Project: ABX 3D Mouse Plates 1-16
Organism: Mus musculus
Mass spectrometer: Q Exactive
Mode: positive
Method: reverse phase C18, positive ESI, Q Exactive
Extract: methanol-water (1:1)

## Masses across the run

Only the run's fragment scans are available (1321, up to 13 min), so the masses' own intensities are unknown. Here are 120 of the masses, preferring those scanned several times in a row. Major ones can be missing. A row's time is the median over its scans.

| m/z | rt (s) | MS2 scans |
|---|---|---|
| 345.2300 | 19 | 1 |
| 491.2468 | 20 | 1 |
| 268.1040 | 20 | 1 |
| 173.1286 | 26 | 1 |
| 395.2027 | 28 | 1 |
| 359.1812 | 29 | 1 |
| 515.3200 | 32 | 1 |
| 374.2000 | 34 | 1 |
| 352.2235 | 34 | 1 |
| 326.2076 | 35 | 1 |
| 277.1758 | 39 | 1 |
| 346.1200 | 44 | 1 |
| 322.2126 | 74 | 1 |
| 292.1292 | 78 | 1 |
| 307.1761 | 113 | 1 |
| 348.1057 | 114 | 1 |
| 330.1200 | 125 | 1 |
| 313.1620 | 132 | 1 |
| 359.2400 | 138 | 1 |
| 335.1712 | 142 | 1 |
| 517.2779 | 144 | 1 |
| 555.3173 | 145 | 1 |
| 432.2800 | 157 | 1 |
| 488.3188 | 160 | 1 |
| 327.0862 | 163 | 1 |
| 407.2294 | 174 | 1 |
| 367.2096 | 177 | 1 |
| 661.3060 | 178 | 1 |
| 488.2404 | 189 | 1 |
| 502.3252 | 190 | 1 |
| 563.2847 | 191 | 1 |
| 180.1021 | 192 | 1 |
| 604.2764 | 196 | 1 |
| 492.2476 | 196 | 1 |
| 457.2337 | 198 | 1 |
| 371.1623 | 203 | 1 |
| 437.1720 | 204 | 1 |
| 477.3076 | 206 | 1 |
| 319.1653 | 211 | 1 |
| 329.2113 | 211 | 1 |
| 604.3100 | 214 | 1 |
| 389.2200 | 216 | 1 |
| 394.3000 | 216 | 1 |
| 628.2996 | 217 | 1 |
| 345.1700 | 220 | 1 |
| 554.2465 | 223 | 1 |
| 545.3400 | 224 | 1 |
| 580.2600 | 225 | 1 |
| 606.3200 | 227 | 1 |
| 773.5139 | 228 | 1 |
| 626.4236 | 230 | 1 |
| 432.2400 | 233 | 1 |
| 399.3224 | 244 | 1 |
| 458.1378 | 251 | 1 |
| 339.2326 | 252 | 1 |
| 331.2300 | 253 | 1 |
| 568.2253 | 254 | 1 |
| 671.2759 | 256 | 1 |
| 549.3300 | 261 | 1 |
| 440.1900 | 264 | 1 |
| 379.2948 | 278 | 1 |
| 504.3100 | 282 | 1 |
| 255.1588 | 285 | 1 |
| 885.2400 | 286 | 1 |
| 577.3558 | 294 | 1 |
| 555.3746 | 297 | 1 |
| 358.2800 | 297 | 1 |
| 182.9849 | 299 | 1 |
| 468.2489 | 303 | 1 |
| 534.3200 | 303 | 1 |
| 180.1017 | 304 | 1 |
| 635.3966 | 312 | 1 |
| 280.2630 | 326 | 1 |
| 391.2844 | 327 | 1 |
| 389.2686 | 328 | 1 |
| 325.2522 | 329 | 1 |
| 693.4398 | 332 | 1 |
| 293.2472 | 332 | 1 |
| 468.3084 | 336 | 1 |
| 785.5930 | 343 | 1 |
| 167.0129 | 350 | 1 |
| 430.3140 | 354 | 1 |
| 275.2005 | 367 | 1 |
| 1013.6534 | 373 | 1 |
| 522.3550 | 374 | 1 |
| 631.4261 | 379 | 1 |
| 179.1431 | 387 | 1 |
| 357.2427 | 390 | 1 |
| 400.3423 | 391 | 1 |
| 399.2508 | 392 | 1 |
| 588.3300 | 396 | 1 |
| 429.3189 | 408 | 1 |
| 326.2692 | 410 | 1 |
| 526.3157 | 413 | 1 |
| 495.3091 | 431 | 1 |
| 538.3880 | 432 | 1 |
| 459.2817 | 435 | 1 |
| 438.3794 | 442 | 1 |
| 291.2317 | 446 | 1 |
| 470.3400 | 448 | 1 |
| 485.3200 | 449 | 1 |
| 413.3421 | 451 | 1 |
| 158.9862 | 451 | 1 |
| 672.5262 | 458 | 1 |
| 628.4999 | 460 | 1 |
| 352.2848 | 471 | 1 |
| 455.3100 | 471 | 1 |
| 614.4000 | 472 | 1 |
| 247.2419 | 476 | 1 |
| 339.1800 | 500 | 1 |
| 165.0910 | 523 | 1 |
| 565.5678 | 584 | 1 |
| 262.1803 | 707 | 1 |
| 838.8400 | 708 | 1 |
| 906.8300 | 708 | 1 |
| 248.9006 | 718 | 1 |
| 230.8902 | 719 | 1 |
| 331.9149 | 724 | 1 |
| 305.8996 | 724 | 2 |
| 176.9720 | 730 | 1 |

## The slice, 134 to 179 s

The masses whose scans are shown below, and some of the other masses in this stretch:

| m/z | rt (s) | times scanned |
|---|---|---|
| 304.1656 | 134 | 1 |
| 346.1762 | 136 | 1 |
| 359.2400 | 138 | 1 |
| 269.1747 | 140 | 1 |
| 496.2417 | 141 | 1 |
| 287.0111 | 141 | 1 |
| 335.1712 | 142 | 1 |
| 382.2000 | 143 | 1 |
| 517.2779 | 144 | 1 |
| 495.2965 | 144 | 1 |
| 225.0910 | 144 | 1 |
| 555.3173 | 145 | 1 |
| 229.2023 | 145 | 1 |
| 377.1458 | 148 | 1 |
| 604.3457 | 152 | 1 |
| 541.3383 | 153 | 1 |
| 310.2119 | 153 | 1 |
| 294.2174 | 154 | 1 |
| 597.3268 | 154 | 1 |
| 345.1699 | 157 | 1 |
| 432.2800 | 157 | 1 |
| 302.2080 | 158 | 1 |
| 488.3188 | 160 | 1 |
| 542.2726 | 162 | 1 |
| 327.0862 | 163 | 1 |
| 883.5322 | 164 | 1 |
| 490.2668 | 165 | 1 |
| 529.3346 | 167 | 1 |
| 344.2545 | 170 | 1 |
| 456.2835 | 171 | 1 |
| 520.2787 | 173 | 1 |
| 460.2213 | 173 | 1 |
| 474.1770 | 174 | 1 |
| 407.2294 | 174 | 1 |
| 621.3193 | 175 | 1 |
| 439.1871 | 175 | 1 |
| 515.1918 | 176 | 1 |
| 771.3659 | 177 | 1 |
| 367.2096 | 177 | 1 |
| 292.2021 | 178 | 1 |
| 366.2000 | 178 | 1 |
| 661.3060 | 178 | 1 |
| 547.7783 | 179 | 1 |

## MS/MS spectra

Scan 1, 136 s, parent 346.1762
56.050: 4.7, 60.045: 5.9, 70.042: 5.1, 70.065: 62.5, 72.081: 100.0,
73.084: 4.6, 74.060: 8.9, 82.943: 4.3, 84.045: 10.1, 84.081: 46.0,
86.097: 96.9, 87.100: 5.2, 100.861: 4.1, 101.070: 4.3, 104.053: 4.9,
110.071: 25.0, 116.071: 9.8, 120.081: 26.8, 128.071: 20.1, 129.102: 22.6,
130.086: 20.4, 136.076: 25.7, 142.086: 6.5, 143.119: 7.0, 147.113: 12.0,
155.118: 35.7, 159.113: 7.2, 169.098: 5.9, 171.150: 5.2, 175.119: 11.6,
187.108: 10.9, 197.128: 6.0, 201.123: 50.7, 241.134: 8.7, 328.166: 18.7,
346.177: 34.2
Composition C18H24N3O4+; not identified further. This ion alone may not settle the call. (p = 0.94).
Fragment ions: 346.177 C18H24N3O4+ precursor; 328.166 C18H22N3O3+ loss of H2O; 241.134 C15H17N2O+ loss of C3H7NO3; 201.123 C9H17N2O3+ loss of C9H7NO; 197.128 C10H17N2O2+ loss of C8H7NO2; 187.108 C8H15N2O3+ loss of C10H9NO; 171.150 C9H19N2O+ loss of C9H5NO3; 169.098 C8H13N2O2+ loss of C10H11NO2; 159.113 C7H15N2O2+ loss of C11H9NO2; 155.118 C8H15N2O+ loss of C10H9NO3; 147.113 C6H15N2O2+ loss of C12H9NO2; 143.119 C7H15N2O+; 142.086 C7H12NO2+; 136.076 C8H10NO+; 130.086 C6H12NO2+; 129.102 C6H13N2O+; 128.071 C6H10NO2+; 120.081 C8H10N+; 116.071 C5H10NO2+; 110.071 C5H8N3+; 101.070 C4H9N2O+; 86.097 C5H12N+; 84.081 C5H10N+; 84.045 C4H6NO+; 74.060 C3H8NO+; 72.081 C4H10N+; 70.065 C4H8N+; 60.045 C2H6NO+; 56.050 C3H6N+

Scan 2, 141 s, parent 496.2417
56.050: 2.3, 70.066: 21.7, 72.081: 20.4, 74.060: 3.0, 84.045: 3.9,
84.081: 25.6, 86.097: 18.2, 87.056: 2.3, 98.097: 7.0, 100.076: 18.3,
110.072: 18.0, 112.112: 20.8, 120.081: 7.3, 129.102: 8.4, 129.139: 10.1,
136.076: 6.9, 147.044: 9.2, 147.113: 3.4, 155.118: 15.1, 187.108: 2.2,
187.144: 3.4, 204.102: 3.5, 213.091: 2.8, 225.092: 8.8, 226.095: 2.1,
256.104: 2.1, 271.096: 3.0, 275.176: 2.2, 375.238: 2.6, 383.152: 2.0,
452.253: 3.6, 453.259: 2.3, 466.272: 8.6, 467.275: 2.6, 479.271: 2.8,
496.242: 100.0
Ion C22H34N5O8+, likely [M+H]+ of C22H33N5O8; structure open. (p = 0.89). Class: Polypeptides. This scan alone may not settle the call.
Fragment ions: 496.242 C22H34N5O8+ precursor; 452.253 C21H34N5O6+ loss of CO2; 375.238 C20H31N4O3+ loss of C2H3NO5; 275.176 C16H23N2O2+; 271.096 C16H15O4+; 225.092 C15H13O2+; 213.091 C14H13O2+; 204.102 C12H14NO2+; 187.144 C9H19N2O2+; 187.108 C8H15N2O3+; 155.118 C8H15N2O+; 147.113 C6H15N2O2+; 147.044 C9H7O2+; 136.076 C8H10NO+; 129.139 C7H17N2+; 129.102 C6H13N2O+; 120.081 C8H10N+; 112.112 C7H14N+; 110.072 C5H8N3+; 100.076 C5H10NO+; 98.097 C6H12N+; 87.056 C3H7N2O+; 86.097 C5H12N+; 84.081 C5H10N+; 84.045 C4H6NO+; 74.060 C3H8NO+; 72.081 C4H10N+; 70.066 C4H8N+; 56.050 C3H6N+
Structure candidates for C22H33N5O8 [M+H]+, most likely first: CC(C)C(NC(=O)C(N)CO)C(=O)NC(CO)C(=O)NC(Cc1ccccc1)C(=O)NCC(=O)O (in silico) (0.18); other (0.82)

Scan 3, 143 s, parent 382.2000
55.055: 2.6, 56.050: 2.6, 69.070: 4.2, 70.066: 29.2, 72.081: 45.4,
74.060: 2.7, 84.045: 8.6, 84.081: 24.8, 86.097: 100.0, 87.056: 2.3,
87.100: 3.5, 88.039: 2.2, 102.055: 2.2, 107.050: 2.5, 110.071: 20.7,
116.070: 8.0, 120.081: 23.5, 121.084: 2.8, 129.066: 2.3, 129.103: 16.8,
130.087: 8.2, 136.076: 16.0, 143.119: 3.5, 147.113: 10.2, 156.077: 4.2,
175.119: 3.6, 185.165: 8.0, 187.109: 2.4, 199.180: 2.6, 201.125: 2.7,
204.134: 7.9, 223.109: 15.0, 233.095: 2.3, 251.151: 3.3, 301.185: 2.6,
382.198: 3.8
By mass alone: 147.113 C6H15N2O2+, 136.076 C8H10NO+, 130.087 C6H12NO2+, 129.103 C6H13N2O+, 120.081 C8H10N+, 116.070 C5H10NO2+, 110.071 C5H8N3+, 86.097 C5H12N+, 84.081 C5H10N+, 84.045 C4H6NO+, 72.081 C4H10N+, 70.066 C4H8N+.

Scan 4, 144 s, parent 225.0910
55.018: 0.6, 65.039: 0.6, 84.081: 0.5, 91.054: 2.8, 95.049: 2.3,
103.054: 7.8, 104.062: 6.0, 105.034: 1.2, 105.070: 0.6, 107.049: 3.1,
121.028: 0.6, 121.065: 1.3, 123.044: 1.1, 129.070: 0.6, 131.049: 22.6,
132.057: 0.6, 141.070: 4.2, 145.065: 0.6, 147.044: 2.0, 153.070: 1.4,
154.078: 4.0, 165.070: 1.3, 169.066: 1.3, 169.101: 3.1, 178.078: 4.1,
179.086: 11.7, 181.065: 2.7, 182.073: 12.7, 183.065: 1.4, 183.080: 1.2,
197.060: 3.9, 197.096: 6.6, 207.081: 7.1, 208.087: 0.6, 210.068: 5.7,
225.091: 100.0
Composition C15H13O2+; not identified further. (p = 1.00).
Fragment ions: 225.091 C15H13O2+ precursor; 210.068 C14H10O2+•; 207.081 C15H11O+ loss of H2O; 197.096 C14H13O+ loss of CO; 197.060 C13H9O2+ loss of C2H4; 183.080 C13H11O+ loss of C2H2O; 182.073 C13H10O+•; 181.065 C13H9O+ loss of C2H4O; 179.086 C14H11+ loss of CH2O2; 178.078 C14H10+•; 169.101 C13H13+ loss of C2O2; 169.066 C12H9O+ loss of C3H4O; 165.070 C13H9+ loss of C2H4O2; 154.078 C12H10+•; 153.070 C12H9+ loss of C3H4O2; 147.044 C9H7O2+ loss of C6H6; 141.070 C11H9+ loss of C4H4O2; 131.049 C9H7O+ loss of C6H6O; 123.044 C7H7O2+ loss of C8H6; 121.065 C8H9O+ loss of C7H4O; 107.049 C7H7O+ loss of C8H6O; 105.034 C7H5O+ loss of C8H8O; 104.062 C8H8+•; 103.054 C8H7+ loss of C7H6O2; 95.049 C6H7O+ loss of C9H6O; 91.054 C7H7+ loss of C8H6O2

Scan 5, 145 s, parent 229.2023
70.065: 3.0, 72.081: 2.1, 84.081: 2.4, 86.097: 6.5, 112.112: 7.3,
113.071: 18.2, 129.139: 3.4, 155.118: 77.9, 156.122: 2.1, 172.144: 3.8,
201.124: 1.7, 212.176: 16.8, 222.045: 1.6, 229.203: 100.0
Ion C11H25N4O+, likely [M+H]+ of C11H24N4O; structure open. (p = 0.92).
Fragment ions: 229.203 C11H25N4O+ precursor; 212.176 C11H22N3O+ loss of NH3; 172.144 C8H18N3O+ loss of C3H7N; 155.118 C8H15N2O+ loss of C3H10N2; 129.139 C7H17N2+ loss of C4H8N2O; 113.071 C5H9N2O+ loss of C6H16N2; 112.112 C7H14N+ loss of C4H11N3O; 86.097 C5H12N+ loss of C6H13N3O
Structure candidates for C11H24N4O [M+H]+, most likely first: NCCCNCCCCN1CCCNC1=O (in silico) (0.15); N-(3-aminopropyl)-N'-(3-isocyanatopropyl)butane-1,4-diamine, NCCCNCCCCNCCCN=C=O (0.03); other (0.82)

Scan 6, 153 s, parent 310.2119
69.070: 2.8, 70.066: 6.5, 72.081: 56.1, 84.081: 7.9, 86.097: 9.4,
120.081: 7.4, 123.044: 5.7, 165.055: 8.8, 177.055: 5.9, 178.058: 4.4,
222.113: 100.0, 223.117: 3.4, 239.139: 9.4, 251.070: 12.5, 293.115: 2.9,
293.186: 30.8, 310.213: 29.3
[M+H]+ of C16H27N3O3; best candidate, uncertain: NCCCCNCCCNC(=O)CCc1ccc(O)c(O)c1. (p = 0.52). Class: Phenols.
Fragment ions: 310.213 C16H28N3O3+ precursor; 293.186 C16H25N2O3+ loss of NH3; 239.139 C12H19N2O3+ loss of C4H9N; 222.113 C12H16NO3+ loss of C4H12N2; 165.055 C9H9O3+ loss of C7H19N3; 123.044 C7H7O2+ loss of C9H21N3O; 120.081 C8H10N+ loss of C8H18N2O3; 86.097 C5H12N+; 84.081 C5H10N+; 72.081 C4H10N+; 70.066 C4H8N+
Structure candidates for C16H27N3O3 [M+H]+, most likely first: NCCCCNCCCNC(=O)CCc1ccc(O)c(O)c1 (0.52); NCCCNCCCCNC(=O)CCc1ccc(O)c(O)c1 (0.27); other (0.21)

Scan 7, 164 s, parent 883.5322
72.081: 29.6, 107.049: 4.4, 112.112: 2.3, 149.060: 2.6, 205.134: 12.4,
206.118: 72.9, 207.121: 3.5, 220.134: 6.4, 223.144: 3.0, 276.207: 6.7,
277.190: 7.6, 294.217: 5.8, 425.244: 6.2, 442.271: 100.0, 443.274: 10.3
Composition C50H71N6O8+; not identified further. (p = 0.91).
Fragment ions: 442.271 C25H36N3O4+; 294.217 C16H28N3O2+; 276.207 C16H26N3O+; 220.134 C13H18NO2+; 206.118 C12H16NO2+; 205.134 C12H17N2O+; 107.049 C7H7O+; 72.081 C4H10N+

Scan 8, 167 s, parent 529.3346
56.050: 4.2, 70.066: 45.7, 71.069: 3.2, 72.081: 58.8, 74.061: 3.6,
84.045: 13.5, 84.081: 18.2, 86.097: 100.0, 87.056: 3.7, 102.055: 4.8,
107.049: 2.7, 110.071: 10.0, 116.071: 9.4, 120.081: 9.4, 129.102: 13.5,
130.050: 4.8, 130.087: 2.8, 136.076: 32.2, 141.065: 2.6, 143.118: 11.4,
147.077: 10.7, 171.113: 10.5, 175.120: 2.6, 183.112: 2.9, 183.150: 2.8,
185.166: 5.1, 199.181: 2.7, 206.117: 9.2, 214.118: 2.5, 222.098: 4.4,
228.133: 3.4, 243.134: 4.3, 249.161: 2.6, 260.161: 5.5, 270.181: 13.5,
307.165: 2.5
Composition C24H45N6O7+; not identified further. (p = 0.91). Class: Carboxylic acids and derivatives.
Fragment ions: 270.181 C13H24N3O3+; 260.161 C11H22N3O4+; 243.134 C11H19N2O4+; 206.117 C12H16NO2+; 185.166 C10H21N2O+; 171.113 C8H15N2O2+; 147.077 C5H11N2O3+; 143.118 C7H15N2O+; 136.076 C8H10NO+; 130.050 C5H8NO3+; 129.102 C6H13N2O+; 120.081 C8H10N+; 116.071 C5H10NO2+; 110.071 C5H8N3+; 102.055 C4H8NO2+; 86.097 C5H12N+; 84.081 C5H10N+; 84.045 C4H6NO+; 72.081 C4H10N+; 70.066 C4H8N+; 56.050 C3H6N+

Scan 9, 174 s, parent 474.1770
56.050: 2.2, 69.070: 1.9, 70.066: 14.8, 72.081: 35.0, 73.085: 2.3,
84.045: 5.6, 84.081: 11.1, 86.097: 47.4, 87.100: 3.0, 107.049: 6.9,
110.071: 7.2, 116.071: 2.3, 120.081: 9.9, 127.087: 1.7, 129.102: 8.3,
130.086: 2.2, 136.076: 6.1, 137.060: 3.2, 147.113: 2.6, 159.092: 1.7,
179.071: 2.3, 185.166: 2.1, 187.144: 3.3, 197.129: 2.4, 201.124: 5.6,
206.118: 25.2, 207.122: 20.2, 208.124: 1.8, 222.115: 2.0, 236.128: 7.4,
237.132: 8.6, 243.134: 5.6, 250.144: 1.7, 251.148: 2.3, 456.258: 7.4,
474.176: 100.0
By mass alone: 147.113 C6H15N2O2+, 136.076 C8H10NO+, 129.102 C6H13N2O+, 120.081 C8H10N+, 110.071 C5H8N3+, 107.049 C7H7O+, 86.097 C5H12N+, 84.081 C5H10N+, 84.045 C4H6NO+, 72.081 C4H10N+, 70.066 C4H8N+. Ranked ion formulas (unconfirmed): C25H24N5O5+ 0.10.

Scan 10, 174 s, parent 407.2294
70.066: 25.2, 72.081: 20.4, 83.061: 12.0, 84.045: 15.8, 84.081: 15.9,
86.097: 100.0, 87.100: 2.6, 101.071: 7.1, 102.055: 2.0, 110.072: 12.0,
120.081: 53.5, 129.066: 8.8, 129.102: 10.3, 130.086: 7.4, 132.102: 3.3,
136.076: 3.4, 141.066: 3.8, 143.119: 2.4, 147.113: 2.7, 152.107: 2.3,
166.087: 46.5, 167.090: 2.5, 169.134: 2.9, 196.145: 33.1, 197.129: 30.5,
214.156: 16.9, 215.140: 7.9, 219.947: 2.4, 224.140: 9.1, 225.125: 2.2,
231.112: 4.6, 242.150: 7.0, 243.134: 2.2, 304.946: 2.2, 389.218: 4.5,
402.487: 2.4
Tentatively Gln-Leu-Phe, CC(C)CC(NC(=O)C(N)CCC(N)=O)C(=O)NC(Cc1ccccc1)C(=O)O or a related isomer (C20H30N4O5, [M+H]+). (p = 0.52). Class: Polypeptides.
Fragment ions: 389.218 C20H29N4O4+ loss of H2O; 242.150 C11H20N3O3+ loss of C9H11NO2; 231.112 C13H15N2O2+ loss of C7H16N2O3; 224.140 C11H18N3O2+ loss of C9H13NO3; 215.140 C10H19N2O3+ loss of C10H12N2O2; 214.156 C10H20N3O2+ loss of C10H11NO3; 197.129 C10H17N2O2+; 196.145 C10H18N3O+; 166.087 C9H12NO2+; 130.086 C6H12NO2+; 129.102 C6H13N2O+; 129.066 C5H9N2O2+; 120.081 C8H10N+; 110.072 C5H8N3+; 101.071 C4H9N2O+; 86.097 C5H12N+; 84.081 C5H10N+; 84.045 C4H6NO+; 83.061 C4H7N2+; 72.081 C4H10N+; 70.066 C4H8N+
Structure candidates for C20H30N4O5 [M+H]+, most likely first: Gln-Leu-Phe, CC(C)CC(NC(=O)C(N)CCC(N)=O)C(=O)NC(Cc1ccccc1)C(=O)O (0.21); Gln-Ile-Phe, CCC(C)C(NC(=O)C(N)CCC(N)=O)C(=O)NC(Cc1ccccc1)C(=O)O (0.07); other (0.72)

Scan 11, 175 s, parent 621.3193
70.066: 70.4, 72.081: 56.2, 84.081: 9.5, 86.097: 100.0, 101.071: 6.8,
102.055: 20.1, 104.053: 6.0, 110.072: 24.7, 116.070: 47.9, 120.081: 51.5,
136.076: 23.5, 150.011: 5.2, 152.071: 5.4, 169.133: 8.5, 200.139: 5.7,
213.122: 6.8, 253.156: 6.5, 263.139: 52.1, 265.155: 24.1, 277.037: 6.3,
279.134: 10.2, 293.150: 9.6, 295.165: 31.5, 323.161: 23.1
Ion C27H46N6NaO9+, likely [M+Na]+ of C27H46N6O9; structure open. This ion alone may not settle the call. (p = 0.72).
Fragment ions: 265.155 C14H21N2O3+; 263.139 C14H19N2O3+; 200.139 C9H18N3O2+; 169.133 C9H17N2O+; 152.071 C8H10NO2+; 136.076 C8H10NO+; 120.081 C8H10N+; 116.070 C5H10NO2+; 110.072 C5H8N3+; 102.055 C4H8NO2+; 101.071 C4H9N2O+; 86.097 C5H12N+; 84.081 C5H10N+; 72.081 C4H10N+; 70.066 C4H8N+

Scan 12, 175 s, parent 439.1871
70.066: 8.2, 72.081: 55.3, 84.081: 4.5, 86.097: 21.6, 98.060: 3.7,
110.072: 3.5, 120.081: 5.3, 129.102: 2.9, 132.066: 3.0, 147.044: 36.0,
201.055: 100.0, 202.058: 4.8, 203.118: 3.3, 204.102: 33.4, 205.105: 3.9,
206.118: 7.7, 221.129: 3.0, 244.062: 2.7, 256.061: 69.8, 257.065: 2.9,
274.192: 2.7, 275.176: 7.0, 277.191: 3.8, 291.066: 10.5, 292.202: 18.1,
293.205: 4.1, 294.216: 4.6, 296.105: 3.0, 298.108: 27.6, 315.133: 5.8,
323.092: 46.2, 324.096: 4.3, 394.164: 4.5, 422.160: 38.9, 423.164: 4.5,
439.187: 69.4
Ion C24H27N2O6+, likely [M+H]+ of C24H26N2O6; structure open. (p = 0.85).
Fragment ions: 439.187 C24H27N2O6+ precursor; 422.160 C24H24NO6+ loss of NH3; 394.164 C23H24NO5+ loss of CH3NO; 323.092 C19H15O5+ loss of C5H12N2O; 315.133 C17H19N2O4+ loss of C7H8O2; 298.108 C17H16NO4+ loss of C7H11NO2; 291.066 C18H11O4+ loss of C6H16N2O2; 275.176 C16H23N2O2+ loss of C8H4O4; 256.061 C14H10NO4+ loss of C10H17NO2; 206.118 C12H16NO2+; 204.102 C12H14NO2+; 201.055 C12H9O3+; 147.044 C9H7O2+; 120.081 C8H10N+; 86.097 C5H12N+; 84.081 C5H10N+; 72.081 C4H10N+; 70.066 C4H8N+

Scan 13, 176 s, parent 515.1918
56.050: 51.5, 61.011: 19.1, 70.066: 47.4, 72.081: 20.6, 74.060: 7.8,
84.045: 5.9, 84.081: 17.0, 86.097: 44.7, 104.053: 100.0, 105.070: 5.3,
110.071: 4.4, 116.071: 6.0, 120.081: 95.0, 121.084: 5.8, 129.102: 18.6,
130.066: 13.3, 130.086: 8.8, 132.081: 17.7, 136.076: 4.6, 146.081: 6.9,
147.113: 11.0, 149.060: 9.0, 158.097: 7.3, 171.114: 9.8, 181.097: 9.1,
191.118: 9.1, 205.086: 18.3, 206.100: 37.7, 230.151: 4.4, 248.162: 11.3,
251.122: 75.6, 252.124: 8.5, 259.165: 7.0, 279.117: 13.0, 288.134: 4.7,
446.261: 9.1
By mass alone: 171.114 C8H15N2O2+, 158.097 C11H12N+, 147.113 C6H15N2O2+, 146.081 C6H12NO3+, 132.081 C9H10N+, 130.086 C6H12NO2+, 130.066 C9H8N+, 129.102 C6H13N2O+, 120.081 C8H10N+, 116.071 C5H10NO2+, 105.070 C8H9+, 86.097 C5H12N+, 84.081 C5H10N+, 84.045 C4H6NO+, 74.060 C3H8NO+, 72.081 C4H10N+, 70.066 C4H8N+, 56.050 C3H6N+.

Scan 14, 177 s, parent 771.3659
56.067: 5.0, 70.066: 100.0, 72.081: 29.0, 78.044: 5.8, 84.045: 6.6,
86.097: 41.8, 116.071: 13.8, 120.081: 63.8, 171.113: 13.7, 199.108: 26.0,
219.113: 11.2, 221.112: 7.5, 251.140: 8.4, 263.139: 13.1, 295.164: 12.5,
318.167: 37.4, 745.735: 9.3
Ion formula probably C34H52N8NaO11+. This ion alone may not settle the call. (p = 0.63).
Fragment ions: 263.139 C14H19N2O3+; 251.140 C13H19N2O3+; 219.113 C12H15N2O2+; 199.108 C9H15N2O3+; 171.113 C8H15N2O2+; 120.081 C8H10N+; 116.071 C5H10NO2+; 86.097 C5H12N+; 84.045 C4H6NO+; 72.081 C4H10N+; 70.066 C4H8N+

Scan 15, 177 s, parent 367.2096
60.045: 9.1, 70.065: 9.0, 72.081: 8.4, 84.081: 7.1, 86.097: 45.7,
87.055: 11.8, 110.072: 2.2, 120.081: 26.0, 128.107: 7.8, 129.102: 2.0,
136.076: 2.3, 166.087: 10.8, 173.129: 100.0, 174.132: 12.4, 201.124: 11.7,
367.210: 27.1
By mass alone: 173.129 C8H17N2O2+, 128.107 C7H14NO+, 120.081 C8H10N+, 87.055 C3H7N2O+, 86.097 C5H12N+, 84.081 C5H10N+, 72.081 C4H10N+, 70.065 C4H8N+, 60.045 C2H6NO+.

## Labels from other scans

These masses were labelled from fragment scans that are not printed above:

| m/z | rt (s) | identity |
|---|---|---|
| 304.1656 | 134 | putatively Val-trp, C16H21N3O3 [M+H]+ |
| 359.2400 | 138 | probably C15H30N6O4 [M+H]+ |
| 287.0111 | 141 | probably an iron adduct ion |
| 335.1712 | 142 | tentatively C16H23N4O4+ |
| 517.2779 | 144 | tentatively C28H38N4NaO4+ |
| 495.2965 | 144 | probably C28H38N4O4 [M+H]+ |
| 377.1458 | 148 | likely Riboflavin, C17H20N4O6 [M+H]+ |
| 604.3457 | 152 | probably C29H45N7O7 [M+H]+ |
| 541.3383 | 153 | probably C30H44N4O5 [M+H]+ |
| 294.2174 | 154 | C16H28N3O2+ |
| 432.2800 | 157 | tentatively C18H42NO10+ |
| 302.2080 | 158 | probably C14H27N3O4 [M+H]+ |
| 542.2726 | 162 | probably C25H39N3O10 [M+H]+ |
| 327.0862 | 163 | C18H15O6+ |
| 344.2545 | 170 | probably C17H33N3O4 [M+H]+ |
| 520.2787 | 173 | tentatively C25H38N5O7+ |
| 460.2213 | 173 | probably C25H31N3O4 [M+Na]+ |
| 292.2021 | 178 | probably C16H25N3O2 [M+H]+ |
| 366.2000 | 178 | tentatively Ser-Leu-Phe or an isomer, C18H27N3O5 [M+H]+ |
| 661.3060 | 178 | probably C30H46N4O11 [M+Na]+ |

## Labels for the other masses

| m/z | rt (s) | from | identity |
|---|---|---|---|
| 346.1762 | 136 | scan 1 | probably C18H24N3O4+ |
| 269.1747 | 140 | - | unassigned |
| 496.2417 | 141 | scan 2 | probably C22H33N5O8 [M+H]+ |
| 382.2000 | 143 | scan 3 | unassigned |
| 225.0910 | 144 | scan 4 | C15H13O2+ |
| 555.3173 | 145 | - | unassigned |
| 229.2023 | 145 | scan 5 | probably C11H24N4O [M+H]+ |
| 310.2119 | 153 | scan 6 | tentatively NCCCCNCCCNC(=O)CCc1ccc(O)c(O)c1, C16H27N3O3 [M+H]+ |
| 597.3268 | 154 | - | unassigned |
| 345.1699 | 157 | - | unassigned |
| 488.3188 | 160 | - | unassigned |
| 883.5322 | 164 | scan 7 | C50H71N6O8+ |
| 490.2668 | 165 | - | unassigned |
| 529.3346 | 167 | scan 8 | C24H45N6O7+ |
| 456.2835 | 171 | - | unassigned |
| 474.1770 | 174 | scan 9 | unassigned |
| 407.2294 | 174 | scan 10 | tentatively Gln-Leu-Phe or an isomer, C20H30N4O5 [M+H]+ |
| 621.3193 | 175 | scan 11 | probably C27H46N6O9 [M+Na]+ |
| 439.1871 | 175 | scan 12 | probably C24H26N2O6 [M+H]+ |
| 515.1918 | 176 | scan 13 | unassigned |
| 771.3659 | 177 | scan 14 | tentatively C34H52N8NaO11+ |
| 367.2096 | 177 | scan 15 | unassigned |
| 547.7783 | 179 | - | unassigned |